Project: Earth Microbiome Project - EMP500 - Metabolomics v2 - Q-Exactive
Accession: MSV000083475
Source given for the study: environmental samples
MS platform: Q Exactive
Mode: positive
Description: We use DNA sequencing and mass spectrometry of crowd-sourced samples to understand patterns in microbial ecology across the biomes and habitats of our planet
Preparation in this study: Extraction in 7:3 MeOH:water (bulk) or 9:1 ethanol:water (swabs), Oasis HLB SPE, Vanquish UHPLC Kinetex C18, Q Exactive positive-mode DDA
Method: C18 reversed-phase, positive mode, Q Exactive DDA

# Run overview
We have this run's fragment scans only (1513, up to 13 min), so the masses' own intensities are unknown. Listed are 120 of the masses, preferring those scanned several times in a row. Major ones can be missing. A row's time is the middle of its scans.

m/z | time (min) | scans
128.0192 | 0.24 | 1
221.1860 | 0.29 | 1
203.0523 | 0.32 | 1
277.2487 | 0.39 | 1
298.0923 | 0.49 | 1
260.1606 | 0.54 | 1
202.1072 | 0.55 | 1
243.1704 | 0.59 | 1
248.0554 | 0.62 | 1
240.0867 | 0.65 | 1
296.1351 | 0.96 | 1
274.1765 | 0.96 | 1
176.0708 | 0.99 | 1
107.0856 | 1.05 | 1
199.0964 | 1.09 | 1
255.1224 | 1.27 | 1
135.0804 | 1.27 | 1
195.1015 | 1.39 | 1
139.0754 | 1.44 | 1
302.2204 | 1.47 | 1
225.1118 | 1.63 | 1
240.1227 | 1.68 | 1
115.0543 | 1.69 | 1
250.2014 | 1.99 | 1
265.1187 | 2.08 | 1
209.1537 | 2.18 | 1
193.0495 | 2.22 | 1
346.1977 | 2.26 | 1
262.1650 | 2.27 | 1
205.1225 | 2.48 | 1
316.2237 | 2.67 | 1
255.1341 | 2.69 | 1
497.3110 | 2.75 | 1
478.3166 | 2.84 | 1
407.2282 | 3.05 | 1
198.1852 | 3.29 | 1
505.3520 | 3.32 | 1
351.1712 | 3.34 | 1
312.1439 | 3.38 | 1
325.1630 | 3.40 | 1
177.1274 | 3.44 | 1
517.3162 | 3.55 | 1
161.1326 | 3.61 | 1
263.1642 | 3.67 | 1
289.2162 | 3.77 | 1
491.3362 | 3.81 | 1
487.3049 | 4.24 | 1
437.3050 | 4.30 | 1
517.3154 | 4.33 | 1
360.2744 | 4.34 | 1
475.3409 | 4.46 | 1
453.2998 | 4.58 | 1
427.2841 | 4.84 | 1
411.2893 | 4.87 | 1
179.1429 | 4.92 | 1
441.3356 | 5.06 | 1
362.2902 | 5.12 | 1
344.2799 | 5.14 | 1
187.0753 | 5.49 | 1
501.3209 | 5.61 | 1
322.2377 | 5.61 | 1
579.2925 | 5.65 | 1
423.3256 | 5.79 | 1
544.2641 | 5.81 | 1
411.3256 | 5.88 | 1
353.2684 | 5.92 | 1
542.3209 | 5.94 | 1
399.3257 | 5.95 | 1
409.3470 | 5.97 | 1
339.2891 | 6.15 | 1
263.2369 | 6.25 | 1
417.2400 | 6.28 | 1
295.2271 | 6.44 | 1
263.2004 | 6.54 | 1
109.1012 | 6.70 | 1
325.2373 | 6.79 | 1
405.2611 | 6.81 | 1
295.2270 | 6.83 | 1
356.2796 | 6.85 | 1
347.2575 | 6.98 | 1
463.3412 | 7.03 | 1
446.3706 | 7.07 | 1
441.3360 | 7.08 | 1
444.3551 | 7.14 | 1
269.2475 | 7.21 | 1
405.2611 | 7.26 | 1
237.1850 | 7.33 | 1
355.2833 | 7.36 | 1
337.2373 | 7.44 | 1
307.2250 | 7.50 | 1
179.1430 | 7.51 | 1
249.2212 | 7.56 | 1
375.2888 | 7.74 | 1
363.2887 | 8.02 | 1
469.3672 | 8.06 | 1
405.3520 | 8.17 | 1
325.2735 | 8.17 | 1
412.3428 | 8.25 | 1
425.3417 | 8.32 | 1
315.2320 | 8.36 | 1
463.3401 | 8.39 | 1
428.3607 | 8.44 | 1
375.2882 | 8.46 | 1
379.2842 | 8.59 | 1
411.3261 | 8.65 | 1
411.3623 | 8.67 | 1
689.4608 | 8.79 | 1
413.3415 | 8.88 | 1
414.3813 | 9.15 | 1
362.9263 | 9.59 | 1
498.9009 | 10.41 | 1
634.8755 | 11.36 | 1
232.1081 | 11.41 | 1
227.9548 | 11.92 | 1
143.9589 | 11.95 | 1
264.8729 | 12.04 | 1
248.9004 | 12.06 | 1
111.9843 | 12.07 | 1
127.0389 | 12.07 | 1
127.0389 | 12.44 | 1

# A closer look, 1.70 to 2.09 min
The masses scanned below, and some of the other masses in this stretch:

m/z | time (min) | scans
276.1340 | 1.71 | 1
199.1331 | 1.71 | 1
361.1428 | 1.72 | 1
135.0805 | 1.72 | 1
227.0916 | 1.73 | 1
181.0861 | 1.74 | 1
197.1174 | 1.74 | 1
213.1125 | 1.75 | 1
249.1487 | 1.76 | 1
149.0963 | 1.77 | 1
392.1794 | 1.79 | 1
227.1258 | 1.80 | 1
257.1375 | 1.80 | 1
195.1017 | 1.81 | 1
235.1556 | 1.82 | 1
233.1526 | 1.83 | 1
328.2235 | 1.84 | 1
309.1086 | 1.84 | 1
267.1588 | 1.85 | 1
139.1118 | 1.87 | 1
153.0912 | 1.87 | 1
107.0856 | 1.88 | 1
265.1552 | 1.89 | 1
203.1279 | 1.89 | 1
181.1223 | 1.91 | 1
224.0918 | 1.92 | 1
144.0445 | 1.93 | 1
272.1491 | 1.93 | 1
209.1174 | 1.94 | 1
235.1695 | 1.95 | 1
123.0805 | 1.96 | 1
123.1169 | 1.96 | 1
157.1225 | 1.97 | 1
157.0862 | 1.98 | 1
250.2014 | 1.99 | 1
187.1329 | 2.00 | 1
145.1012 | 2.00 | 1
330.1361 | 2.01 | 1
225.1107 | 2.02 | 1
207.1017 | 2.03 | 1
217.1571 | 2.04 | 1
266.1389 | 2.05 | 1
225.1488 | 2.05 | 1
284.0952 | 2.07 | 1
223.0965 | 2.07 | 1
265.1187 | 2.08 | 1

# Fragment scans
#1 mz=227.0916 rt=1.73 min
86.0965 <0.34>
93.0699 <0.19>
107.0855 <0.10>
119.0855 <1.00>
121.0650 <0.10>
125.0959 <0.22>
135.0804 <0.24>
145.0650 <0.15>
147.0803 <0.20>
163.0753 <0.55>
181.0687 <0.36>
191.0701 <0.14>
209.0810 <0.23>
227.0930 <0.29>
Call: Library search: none. No formula scored well. Mass differences fit H2O to 209.0810, 2 H2O to 191.0701, CH2O2 + H2O to 163.0753. Low-mass fragments fit 135.0804 C9H11O+, 125.0959 C8H13O+, 121.0650 C8H9O+, 119.0855 C9H11+, 107.0855 C8H11+, 93.0699 C7H9+.

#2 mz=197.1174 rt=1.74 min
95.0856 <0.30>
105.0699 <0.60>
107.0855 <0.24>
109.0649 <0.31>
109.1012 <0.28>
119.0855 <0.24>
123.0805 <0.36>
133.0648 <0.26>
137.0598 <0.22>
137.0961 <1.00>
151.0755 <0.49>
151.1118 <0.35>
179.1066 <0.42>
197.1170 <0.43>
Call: Composition C11H17O3+; not identified further. Estimated probability 1.00.
Peak formulas, by exact mass: m/z 95.0856 C7H11+; m/z 105.0699 C8H9+; m/z 107.0855 C8H11+; m/z 109.0649 C7H9O+; m/z 109.1012 C8H13+; m/z 119.0855 C9H11+; m/z 123.0805 C8H11O+; m/z 133.0648 C9H9O+; m/z 137.0598 C8H9O2+; m/z 137.0961 C9H13O+; m/z 151.0755 C9H11O2+; m/z 151.1118 C10H15O+; m/z 179.1066 C11H15O2+; m/z 197.1170 C11H17O3+ precursor

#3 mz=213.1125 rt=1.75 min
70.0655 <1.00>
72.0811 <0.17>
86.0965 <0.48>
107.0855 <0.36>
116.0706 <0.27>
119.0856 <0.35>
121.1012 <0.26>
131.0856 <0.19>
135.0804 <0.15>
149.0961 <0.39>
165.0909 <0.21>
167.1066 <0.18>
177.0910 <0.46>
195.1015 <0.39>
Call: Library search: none. No formula scored well. Mass differences fit H2O to 195.1015, 2 H2O to 177.0910, CH2O2 to 167.1066, CH2O2 + H2O to 149.0961. Low-mass fragments fit 149.0961 C10H13O+, 135.0804 C9H11O+, 119.0856 C9H11+, 107.0855 C8H11+, 72.0811 C4H10N+, 70.0655 C4H8N+. Possible markers: 70.0655 (proline immonium).

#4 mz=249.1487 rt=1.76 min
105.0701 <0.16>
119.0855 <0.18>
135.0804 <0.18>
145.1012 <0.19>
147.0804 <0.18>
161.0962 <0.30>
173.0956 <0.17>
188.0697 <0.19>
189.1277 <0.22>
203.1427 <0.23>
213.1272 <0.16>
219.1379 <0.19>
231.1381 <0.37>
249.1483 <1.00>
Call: Formula only (level 4): ion C15H21O3+; adduct uncertain.
Peak formulas, by exact mass: m/z 105.0701 C8H9+; m/z 119.0855 C9H11+; m/z 135.0804 C9H11O+; m/z 147.0804 C10H11O+; m/z 161.0962 C11H13O+; m/z 173.0956 C12H13O+; m/z 189.1277 C13H17O+; m/z 203.1427 C14H19O+; m/z 213.1272 C15H17O+; m/z 219.1379 C14H19O2+; m/z 231.1381 C15H19O2+; m/z 249.1483 C15H21O3+ precursor

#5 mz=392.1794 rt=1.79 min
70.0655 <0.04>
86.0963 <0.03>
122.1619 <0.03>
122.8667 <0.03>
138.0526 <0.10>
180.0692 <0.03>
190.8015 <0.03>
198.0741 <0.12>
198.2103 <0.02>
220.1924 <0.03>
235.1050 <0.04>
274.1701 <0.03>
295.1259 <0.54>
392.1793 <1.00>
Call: Ion C17H27N3NaO6+, likely [M+Na]+ of C17H27N3O6; structure open. Estimated probability 0.97.
Peak formulas, by exact mass: m/z 70.0655 C4H8N+; m/z 86.0963 C5H12N+; m/z 138.0526 C5H9NNaO2+; m/z 198.0741 C7H13NNaO4+; m/z 235.1050 C10H16N2NaO3+; m/z 295.1259 C12H20N2NaO5+; m/z 392.1793 C17H27N3NaO6+ precursor

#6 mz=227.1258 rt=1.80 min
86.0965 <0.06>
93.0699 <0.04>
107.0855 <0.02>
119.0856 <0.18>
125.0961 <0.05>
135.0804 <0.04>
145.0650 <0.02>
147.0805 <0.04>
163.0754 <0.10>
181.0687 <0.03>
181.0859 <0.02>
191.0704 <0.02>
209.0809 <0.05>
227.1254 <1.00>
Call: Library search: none. No formula scored well. Low-mass fragments fit 135.0804 C9H11O+, 125.0961 C8H13O+, 119.0856 C9H11+, 107.0855 C8H11+, 86.0965 C5H12N+. Possible markers: 86.0965 (leucine or isoleucine immonium).

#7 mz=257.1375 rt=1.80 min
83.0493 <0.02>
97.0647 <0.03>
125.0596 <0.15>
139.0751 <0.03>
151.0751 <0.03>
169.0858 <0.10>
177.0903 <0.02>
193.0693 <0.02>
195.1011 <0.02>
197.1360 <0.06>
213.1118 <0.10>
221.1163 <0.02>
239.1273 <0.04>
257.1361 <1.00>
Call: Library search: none. Ranked ion formulas (unconfirmed): C13H21O5+, score 0.73. Top candidate: [M+H]+ of C13H20O5. If C13H21O5+: assigned product ions: 239.1273 C13H19O4+, 221.1163 C13H17O3+, 213.1118 C11H17O4+, 195.1011 C11H15O3+, 177.0903 C11H13O2+, 169.0858 C9H13O3+, 151.0751 C9H11O2+, 139.0751 C8H11O2+, 125.0596 C7H9O2+, 97.0647 C6H9O+, 83.0493 C5H7O+. Mass differences fit H2O to 239.1273, 2 H2O to 221.1163.

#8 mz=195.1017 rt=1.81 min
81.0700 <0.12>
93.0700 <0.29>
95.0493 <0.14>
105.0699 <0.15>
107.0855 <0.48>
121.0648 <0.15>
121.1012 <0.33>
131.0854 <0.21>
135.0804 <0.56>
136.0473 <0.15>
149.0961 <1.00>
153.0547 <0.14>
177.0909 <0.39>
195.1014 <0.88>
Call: Composition C11H15O3+; not identified further. Estimated probability 1.00.
Peak formulas, by exact mass: m/z 81.0700 C6H9+; m/z 93.0700 C7H9+; m/z 95.0493 C6H7O+; m/z 105.0699 C8H9+; m/z 107.0855 C8H11+; m/z 121.0648 C8H9O+; m/z 135.0804 C9H11O+; m/z 149.0961 C10H13O+; m/z 153.0547 C8H9O3+; m/z 177.0909 C11H13O2+; m/z 195.1014 C11H15O3+ precursor

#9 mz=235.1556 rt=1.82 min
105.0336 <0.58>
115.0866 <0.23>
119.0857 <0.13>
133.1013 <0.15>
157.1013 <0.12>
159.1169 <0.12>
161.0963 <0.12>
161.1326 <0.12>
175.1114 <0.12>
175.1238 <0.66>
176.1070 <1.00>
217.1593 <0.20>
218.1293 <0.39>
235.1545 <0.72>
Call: [M+H]+ of C12H18N4O, probably benzoylagmatine, N=C(N)NCCCCNC(=O)c1ccccc1. Estimated probability 0.74.
Peak formulas, by exact mass: m/z 105.0336 C7H5O+ benzoyl; m/z 115.0866 C5H11N2O+; m/z 119.0857 C9H11+; m/z 175.1238 C11H15N2+; m/z 176.1070 C11H14NO+; m/z 218.1293 C12H16N3O+; m/z 235.1545 C12H19N4O+ precursor
Chance of each structure for C12H18N4O [M+H]+: benzoylagmatine, N=C(N)NCCCCNC(=O)c1ccccc1: 0.74; something else: 0.26

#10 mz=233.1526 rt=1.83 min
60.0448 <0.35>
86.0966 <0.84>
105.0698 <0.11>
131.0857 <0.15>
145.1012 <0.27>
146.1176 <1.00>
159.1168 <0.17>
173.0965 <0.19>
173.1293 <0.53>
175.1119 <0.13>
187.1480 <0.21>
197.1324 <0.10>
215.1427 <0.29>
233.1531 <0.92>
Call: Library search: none. No formula scored well. Mass differences fit H2O to 215.1427, 2 H2O to 197.1324, CH2O2 to 187.1480. Low-mass fragments fit 105.0698 C8H9+, 86.0966 C5H12N+. Possible markers: 86.0966 (leucine or isoleucine immonium).

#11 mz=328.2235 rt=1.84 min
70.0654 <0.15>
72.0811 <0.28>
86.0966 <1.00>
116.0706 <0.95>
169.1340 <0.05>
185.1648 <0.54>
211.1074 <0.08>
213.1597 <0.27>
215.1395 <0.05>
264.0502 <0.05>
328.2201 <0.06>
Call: Ion C16H30N3O4+, likely [M+H]+ of C16H29N3O4; structure open. Estimated probability 0.98.
Peak formulas, by exact mass: m/z 70.0654 C4H8N+; m/z 72.0811 C4H10N+; m/z 86.0966 C5H12N+; m/z 116.0706 C5H10NO2+; m/z 169.1340 C9H17N2O+; m/z 185.1648 C10H21N2O+; m/z 211.1074 C10H15N2O3+; m/z 213.1597 C11H21N2O2+; m/z 215.1395 C10H19N2O3+; m/z 328.2201 C16H30N3O4+ precursor
Chance of each structure for C16H29N3O4 [M+H]+: Ile-Val-Pro, CCC(C)C(N)C(=O)NC(C(=O)N1CCCC1C(=O)O)C(C)C: 0.10; Val-Ile-Pro, CCC(C)C(NC(=O)C(N)C(C)C)C(=O)N1CCCC1C(=O)O: 0.08; Leu-Val-Pro, CC(C)CC(N)C(=O)NC(C(=O)N1CCCC1C(=O)O)C(C)C: 0.06; Val-Leu-Pro, CC(C)CC(NC(=O)C(N)C(C)C)C(=O)N1CCCC1C(=O)O: 0.04; something else: 0.72

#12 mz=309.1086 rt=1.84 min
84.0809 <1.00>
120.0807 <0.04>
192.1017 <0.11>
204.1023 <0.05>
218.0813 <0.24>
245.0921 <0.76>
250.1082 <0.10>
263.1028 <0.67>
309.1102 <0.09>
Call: Best ion formula, uncertain: C14H17N2O6+. Estimated probability 0.51.
Peak formulas, by exact mass: m/z 84.0809 C5H10N+; m/z 120.0807 C8H10N+; m/z 192.1017 C11H14NO2+; m/z 204.1023 C12H14NO2+; m/z 218.0813 C12H12NO3+; m/z 245.0921 C13H13N2O3+; m/z 250.1082 C13H16NO4+; m/z 263.1028 C13H15N2O4+; m/z 309.1102 C14H17N2O6+ precursor
Chance of each structure for C14H16N2O6 [M+H]+: Indicaxanthin, O=C([O-])C1=CC(=CC=[N+]2CCCC2C(=O)O)CC(C(=O)O)N1: 0.47; something else: 0.53

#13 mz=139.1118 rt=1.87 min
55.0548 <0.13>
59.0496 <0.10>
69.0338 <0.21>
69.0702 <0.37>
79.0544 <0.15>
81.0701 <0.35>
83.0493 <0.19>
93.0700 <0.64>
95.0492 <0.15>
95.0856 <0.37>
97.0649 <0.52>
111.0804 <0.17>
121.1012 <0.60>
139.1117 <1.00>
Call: Composition C9H15O+; not identified further. Estimated probability 1.00.
Peak formulas, by exact mass: m/z 55.0548 C4H7+; m/z 59.0496 C3H7O+; m/z 69.0338 C4H5O+; m/z 69.0702 C5H9+; m/z 79.0544 C6H7+; m/z 81.0701 C6H9+; m/z 83.0493 C5H7O+; m/z 93.0700 C7H9+; m/z 95.0492 C6H7O+; m/z 95.0856 C7H11+; m/z 97.0649 C6H9O+; m/z 111.0804 C7H11O+; m/z 139.1117 C9H15O+ precursor

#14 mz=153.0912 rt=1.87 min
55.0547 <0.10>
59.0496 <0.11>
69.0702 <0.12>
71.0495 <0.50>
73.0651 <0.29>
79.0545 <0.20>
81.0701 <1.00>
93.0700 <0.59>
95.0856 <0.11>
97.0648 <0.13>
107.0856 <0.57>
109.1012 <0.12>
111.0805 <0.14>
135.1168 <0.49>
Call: Ion C9H13O2+, likely [M+H]+ of C9H12O2; structure open. Estimated probability 0.82.
Peak formulas, by exact mass: m/z 55.0547 C4H7+; m/z 59.0496 C3H7O+; m/z 69.0702 C5H9+; m/z 71.0495 C4H7O+; m/z 73.0651 C4H9O+; m/z 79.0545 C6H7+; m/z 81.0701 C6H9+; m/z 93.0700 C7H9+; m/z 95.0856 C7H11+; m/z 97.0648 C6H9O+; m/z 107.0856 C8H11+; m/z 109.1012 C8H13+; m/z 111.0805 C7H11O+

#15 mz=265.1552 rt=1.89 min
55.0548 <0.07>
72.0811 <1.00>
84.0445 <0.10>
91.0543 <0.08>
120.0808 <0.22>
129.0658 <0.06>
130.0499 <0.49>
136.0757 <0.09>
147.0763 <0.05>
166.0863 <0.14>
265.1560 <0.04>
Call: [M+H]+ of C14H20N2O3; probably Valylphenylalanine, CC(C)C(N)C(=O)NC(Cc1ccccc1)C(=O)O or a near isomer. Estimated probability 0.72. Likely class: Carboxylic acids and derivatives.
Peak formulas, by exact mass: m/z 55.0548 C4H7+; m/z 72.0811 C4H10N+; m/z 84.0445 C4H6NO+; m/z 91.0543 C7H7+; m/z 120.0808 C8H10N+; m/z 129.0658 C5H9N2O2+; m/z 130.0499 C5H8NO3+; m/z 136.0757 C8H10NO+; m/z 147.0763 C5H11N2O3+; m/z 166.0863 C9H12NO2+; m/z 265.1560 C14H21N2O3+ precursor

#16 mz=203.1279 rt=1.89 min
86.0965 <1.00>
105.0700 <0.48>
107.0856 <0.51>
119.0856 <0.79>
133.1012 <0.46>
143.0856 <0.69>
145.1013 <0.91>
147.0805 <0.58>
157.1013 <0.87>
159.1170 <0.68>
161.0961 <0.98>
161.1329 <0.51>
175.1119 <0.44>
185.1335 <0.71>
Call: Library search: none. No formula scored well. Low-mass fragments fit 86.0965 C5H12N+. Possible markers: 86.0965 (leucine or isoleucine immonium).

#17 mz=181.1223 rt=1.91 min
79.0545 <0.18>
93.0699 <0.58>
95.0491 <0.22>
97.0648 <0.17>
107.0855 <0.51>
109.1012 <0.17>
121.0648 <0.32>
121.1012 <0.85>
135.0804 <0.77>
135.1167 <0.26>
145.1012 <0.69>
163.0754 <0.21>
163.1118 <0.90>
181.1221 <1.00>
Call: Composition C11H17O2+; not identified further. Estimated probability 1.00.
Peak formulas, by exact mass: m/z 79.0545 C6H7+; m/z 93.0699 C7H9+; m/z 95.0491 C6H7O+; m/z 97.0648 C6H9O+; m/z 107.0855 C8H11+; m/z 109.1012 C8H13+; m/z 121.0648 C8H9O+; m/z 135.0804 C9H11O+; m/z 163.1118 C11H15O+; m/z 181.1221 C11H17O2+ precursor

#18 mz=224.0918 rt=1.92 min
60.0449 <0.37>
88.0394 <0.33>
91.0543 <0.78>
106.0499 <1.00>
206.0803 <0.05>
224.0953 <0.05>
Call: Ion C11H14NO4+, likely [M+H]+ of C11H13NO4; structure open. Estimated probability 0.99. Likely class: Carboxylic acids and derivatives.
Peak formulas, by exact mass: m/z 60.0449 C2H6NO+; m/z 88.0394 C3H6NO2+; m/z 91.0543 C7H7+; m/z 106.0499 C3H8NO3+; m/z 206.0803 C11H12NO3+
Chance of each structure for C11H13NO4 [M+H]+: phenylacetylserine, O=C(Cc1ccccc1)NC(CO)C(=O)O: 0.23; something else: 0.77

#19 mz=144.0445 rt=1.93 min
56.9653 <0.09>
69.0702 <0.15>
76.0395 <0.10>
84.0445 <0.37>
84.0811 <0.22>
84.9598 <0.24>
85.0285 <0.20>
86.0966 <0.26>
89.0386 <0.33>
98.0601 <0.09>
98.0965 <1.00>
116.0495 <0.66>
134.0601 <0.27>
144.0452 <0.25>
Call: Composition C9H6NO+; not identified further.

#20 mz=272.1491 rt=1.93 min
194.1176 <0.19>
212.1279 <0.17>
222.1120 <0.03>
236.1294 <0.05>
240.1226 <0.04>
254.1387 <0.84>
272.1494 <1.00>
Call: Ion C13H22NO5+, likely [M+H]+ of C13H21NO5; structure open. Estimated probability 0.89.
Peak formulas, by exact mass: m/z 194.1176 C11H16NO2+; m/z 212.1279 C11H18NO3+; m/z 222.1120 C12H16NO3+; m/z 240.1226 C12H18NO4+; m/z 254.1387 C13H20NO4+; m/z 272.1494 C13H22NO5+ precursor

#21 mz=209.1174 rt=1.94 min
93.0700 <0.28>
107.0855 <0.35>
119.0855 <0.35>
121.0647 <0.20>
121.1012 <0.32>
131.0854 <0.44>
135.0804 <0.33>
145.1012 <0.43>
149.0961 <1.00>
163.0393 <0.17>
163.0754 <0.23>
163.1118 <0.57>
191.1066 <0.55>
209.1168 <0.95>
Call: Composition C12H17O3+; not identified further. Estimated probability 1.00.
Peak formulas, by exact mass: m/z 93.0700 C7H9+; m/z 107.0855 C8H11+; m/z 119.0855 C9H11+; m/z 121.0647 C8H9O+; m/z 135.0804 C9H11O+; m/z 149.0961 C10H13O+; m/z 163.0754 C10H11O2+; m/z 163.1118 C11H15O+; m/z 191.1066 C12H15O2+; m/z 209.1168 C12H17O3+ precursor

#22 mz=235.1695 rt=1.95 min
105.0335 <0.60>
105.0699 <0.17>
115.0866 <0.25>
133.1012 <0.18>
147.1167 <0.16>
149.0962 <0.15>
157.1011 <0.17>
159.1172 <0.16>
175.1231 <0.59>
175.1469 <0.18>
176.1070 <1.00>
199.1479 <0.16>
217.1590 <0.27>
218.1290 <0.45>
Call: Ion C15H23O2+, likely [M+H]+ of C15H22O2; structure open. Estimated probability 0.76.
Peak formulas, by exact mass: m/z 105.0335 C7H5O+; m/z 105.0699 C8H9+; m/z 149.0962 C10H13O+; m/z 157.1011 C12H13+; m/z 199.1479 C15H19+; m/z 217.1590 C15H21O+

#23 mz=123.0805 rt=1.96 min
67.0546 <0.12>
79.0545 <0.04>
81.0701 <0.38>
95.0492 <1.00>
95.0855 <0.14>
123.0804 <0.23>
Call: Composition C8H11O+; not identified further. Estimated probability 1.00.
Peak formulas, by exact mass: m/z 67.0546 C5H7+; m/z 79.0545 C6H7+; m/z 81.0701 C6H9+; m/z 95.0492 C6H7O+; m/z 95.0855 C7H11+; m/z 123.0804 C8H11O+ precursor

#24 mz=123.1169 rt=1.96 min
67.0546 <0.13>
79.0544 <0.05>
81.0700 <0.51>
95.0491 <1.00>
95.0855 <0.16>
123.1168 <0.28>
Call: Composition C9H15+; not identified further.

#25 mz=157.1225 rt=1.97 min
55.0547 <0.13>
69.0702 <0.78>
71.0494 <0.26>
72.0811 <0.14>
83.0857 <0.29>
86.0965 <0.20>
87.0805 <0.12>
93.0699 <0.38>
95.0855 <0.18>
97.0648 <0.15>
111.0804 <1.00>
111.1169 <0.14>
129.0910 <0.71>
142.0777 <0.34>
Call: Formula C9H16O2 ([M+H]+), rings plus double bonds: 2. No structure assigned.
Peak formulas, by exact mass: m/z 55.0547 C4H7+; m/z 69.0702 C5H9+; m/z 71.0494 C4H7O+; m/z 83.0857 C6H11+; m/z 87.0805 C5H11O+; m/z 93.0699 C7H9+; m/z 95.0855 C7H11+; m/z 97.0648 C6H9O+; m/z 111.0804 C7H11O+; m/z 111.1169 C8H15+; m/z 129.0910 C7H13O2+

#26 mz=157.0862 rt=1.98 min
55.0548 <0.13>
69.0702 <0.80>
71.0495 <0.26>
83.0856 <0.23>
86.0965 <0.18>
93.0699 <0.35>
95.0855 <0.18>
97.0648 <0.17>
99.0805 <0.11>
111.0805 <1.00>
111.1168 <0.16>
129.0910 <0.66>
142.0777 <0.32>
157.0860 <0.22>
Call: Formula only (level 4): ion C8H13O3+; adduct uncertain.
Peak formulas, by exact mass: m/z 55.0548 C4H7+; m/z 69.0702 C5H9+; m/z 71.0495 C4H7O+; m/z 83.0856 C6H11+; m/z 93.0699 C7H9+; m/z 95.0855 C7H11+; m/z 97.0648 C6H9O+; m/z 99.0805 C6H11O+; m/z 111.0805 C7H11O+; m/z 129.0910 C7H13O2+; m/z 157.0860 C8H13O3+ precursor

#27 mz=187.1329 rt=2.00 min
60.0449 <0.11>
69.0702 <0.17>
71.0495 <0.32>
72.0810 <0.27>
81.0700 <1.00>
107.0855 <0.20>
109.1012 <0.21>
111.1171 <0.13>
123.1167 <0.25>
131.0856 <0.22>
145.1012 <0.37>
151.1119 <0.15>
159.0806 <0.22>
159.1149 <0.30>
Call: Ion C10H19O3+, likely [M+H]+ of C10H18O3; structure open. Estimated probability 0.91.
Peak formulas, by exact mass: m/z 69.0702 C5H9+; m/z 71.0495 C4H7O+; m/z 81.0700 C6H9+; m/z 107.0855 C8H11+; m/z 109.1012 C8H13+; m/z 111.1171 C8H15+; m/z 151.1119 C10H15O+

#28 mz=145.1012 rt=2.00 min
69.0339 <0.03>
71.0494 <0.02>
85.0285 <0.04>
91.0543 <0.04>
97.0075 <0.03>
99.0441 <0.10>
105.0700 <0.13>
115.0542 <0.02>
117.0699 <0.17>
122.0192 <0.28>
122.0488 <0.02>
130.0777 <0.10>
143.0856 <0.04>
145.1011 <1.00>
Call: Best ion formula, uncertain: C11H13+.

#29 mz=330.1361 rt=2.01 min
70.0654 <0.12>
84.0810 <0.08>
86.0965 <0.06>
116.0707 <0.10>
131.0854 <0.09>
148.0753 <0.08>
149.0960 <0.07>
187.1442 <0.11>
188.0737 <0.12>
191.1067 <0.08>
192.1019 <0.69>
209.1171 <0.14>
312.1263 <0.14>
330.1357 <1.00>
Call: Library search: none. Ranked ion formulas (unconfirmed): C15H24NO5S+, score 0.17. Mass differences fit H2O to 312.1263. Low-mass fragments fit 149.0960 C10H13O+, 148.0753 C9H10NO+, 116.0707 C5H10NO2+, 86.0965 C5H12N+, 84.0810 C5H10N+, 70.0654 C4H8N+. Possible markers: 70.0654 (proline immonium).

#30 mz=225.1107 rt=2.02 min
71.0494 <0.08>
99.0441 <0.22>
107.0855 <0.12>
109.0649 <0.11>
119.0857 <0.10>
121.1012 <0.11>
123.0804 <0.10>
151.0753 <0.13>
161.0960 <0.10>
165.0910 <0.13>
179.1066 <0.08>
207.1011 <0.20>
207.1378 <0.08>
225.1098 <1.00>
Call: Best ion formula, uncertain: C10H18NaO4+. This ion alone may not settle the call. Estimated probability 0.58.
Peak formulas, by exact mass: m/z 71.0494 C4H7O+; m/z 99.0441 C5H7O2+; m/z 107.0855 C8H11+; m/z 109.0649 C7H9O+; m/z 119.0857 C9H11+; m/z 123.0804 C8H11O+; m/z 151.0753 C9H11O2+; m/z 165.0910 C10H13O2+; m/z 225.1098 C10H18NaO4+ precursor

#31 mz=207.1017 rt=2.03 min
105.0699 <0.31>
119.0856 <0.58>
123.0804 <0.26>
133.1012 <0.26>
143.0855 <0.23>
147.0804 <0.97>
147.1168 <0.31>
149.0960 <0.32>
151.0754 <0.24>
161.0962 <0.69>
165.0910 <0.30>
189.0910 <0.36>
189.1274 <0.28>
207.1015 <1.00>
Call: Composition C12H15O3+; not identified further. Estimated probability 1.00.
Peak formulas, by exact mass: m/z 105.0699 C8H9+; m/z 119.0856 C9H11+; m/z 123.0804 C8H11O+; m/z 143.0855 C11H11+; m/z 147.0804 C10H11O+; m/z 149.0960 C10H13O+; m/z 151.0754 C9H11O2+; m/z 161.0962 C11H13O+; m/z 165.0910 C10H13O2+; m/z 189.0910 C12H13O2+; m/z 207.1015 C12H15O3+ precursor

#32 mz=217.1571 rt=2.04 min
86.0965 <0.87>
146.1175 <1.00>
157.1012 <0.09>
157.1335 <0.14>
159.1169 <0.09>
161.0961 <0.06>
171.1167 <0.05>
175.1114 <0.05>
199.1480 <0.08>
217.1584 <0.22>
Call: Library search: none. No formula scored well. Low-mass fragments fit 171.1167 C13H15+, 157.1012 C12H13+.

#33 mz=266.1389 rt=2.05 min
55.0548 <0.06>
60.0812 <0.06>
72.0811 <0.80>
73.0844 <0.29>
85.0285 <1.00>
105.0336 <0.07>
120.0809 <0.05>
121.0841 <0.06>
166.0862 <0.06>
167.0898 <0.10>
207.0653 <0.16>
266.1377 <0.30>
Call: Composition C14H20NO4+; not identified further. Estimated probability 1.00.
Peak formulas, by exact mass: m/z 55.0548 C4H7+; m/z 60.0812 C3H10N+; m/z 72.0811 C4H10N+; m/z 85.0285 C4H5O2+; m/z 105.0336 C7H5O+; m/z 120.0809 C8H10N+; m/z 166.0862 C9H12NO2+; m/z 207.0653 C11H11O4+; m/z 266.1377 C14H20NO4+ precursor

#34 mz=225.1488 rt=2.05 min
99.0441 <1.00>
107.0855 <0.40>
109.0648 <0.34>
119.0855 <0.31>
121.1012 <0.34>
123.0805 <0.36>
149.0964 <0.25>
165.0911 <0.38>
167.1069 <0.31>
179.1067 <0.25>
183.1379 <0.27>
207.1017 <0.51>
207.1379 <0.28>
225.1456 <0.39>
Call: Ion C13H21O3+, likely [M+H]+ of C13H20O3; structure open. Estimated probability 0.78.
Peak formulas, by exact mass: m/z 99.0441 C5H7O2+; m/z 107.0855 C8H11+; m/z 109.0648 C7H9O+; m/z 119.0855 C9H11+; m/z 123.0805 C8H11O+; m/z 149.0964 C10H13O+; m/z 165.0911 C10H13O2+; m/z 167.1069 C10H15O2+; m/z 179.1067 C11H15O2+; m/z 183.1379 C11H19O2+; m/z 207.1379 C13H19O2+

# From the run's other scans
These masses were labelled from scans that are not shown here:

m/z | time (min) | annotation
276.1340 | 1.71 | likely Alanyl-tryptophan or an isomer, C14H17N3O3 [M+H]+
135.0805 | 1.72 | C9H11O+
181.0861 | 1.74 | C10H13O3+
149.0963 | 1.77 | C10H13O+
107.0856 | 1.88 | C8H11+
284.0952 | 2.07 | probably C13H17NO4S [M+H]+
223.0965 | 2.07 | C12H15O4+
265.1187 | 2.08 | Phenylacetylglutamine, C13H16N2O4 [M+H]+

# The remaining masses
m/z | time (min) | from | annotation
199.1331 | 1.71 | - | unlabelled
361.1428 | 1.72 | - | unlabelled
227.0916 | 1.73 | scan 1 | unlabelled
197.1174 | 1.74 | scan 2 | C11H17O3+
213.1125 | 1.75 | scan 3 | unlabelled
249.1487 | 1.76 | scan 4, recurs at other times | C15H21O3+ (perhaps background, or a peak's tail)
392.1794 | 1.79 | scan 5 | probably C17H27N3O6 [M+Na]+
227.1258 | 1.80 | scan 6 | unlabelled
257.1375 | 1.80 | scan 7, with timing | probably [M+Na]+ of the molecule that gives 235.1556 (likely benzoylagmatine)
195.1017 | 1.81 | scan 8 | C11H15O3+
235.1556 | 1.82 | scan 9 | likely benzoylagmatine, C12H18N4O [M+H]+
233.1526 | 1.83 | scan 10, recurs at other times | unlabelled (perhaps background, or a peak's tail)
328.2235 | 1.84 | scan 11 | probably C16H29N3O4 [M+H]+
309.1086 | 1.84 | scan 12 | tentatively C14H17N2O6+
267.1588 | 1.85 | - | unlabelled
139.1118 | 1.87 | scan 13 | C9H15O+
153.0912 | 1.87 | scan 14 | probably C9H12O2 [M+H]+
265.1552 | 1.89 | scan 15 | likely Valylphenylalanine or an isomer, C14H20N2O3 [M+H]+
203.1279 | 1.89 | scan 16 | unlabelled
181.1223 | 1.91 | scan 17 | C11H17O2+
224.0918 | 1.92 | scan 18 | probably C11H13NO4 [M+H]+
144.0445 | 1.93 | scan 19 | probably C9H6NO+
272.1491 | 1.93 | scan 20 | probably C13H21NO5 [M+H]+
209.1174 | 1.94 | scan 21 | C12H17O3+
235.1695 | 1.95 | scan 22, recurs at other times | probably C15H22O2 [M+H]+ (perhaps background, or a peak's tail)
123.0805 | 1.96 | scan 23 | C8H11O+
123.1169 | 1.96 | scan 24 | probably C9H15+
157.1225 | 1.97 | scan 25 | probably C9H16O2 [M+H]+
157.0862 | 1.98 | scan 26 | C8H13O3+
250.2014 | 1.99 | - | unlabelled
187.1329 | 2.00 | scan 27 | probably C10H18O3 [M+H]+
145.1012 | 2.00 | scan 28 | tentatively C11H13+
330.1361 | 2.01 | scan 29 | unlabelled
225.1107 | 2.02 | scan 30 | tentatively C10H18NaO4+
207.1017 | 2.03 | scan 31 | C12H15O3+
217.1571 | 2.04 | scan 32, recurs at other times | unlabelled (perhaps background, or a peak's tail)
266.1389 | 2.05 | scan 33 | C14H20NO4+
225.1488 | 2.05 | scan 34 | probably C13H20O3 [M+H]+

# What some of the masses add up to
- At 1.82 min, 2 masses probably come from one molecule, likely benzoylagmatine (C12H18N4O): 235.1556 [M+H]+ and 257.1375 [M+Na]+.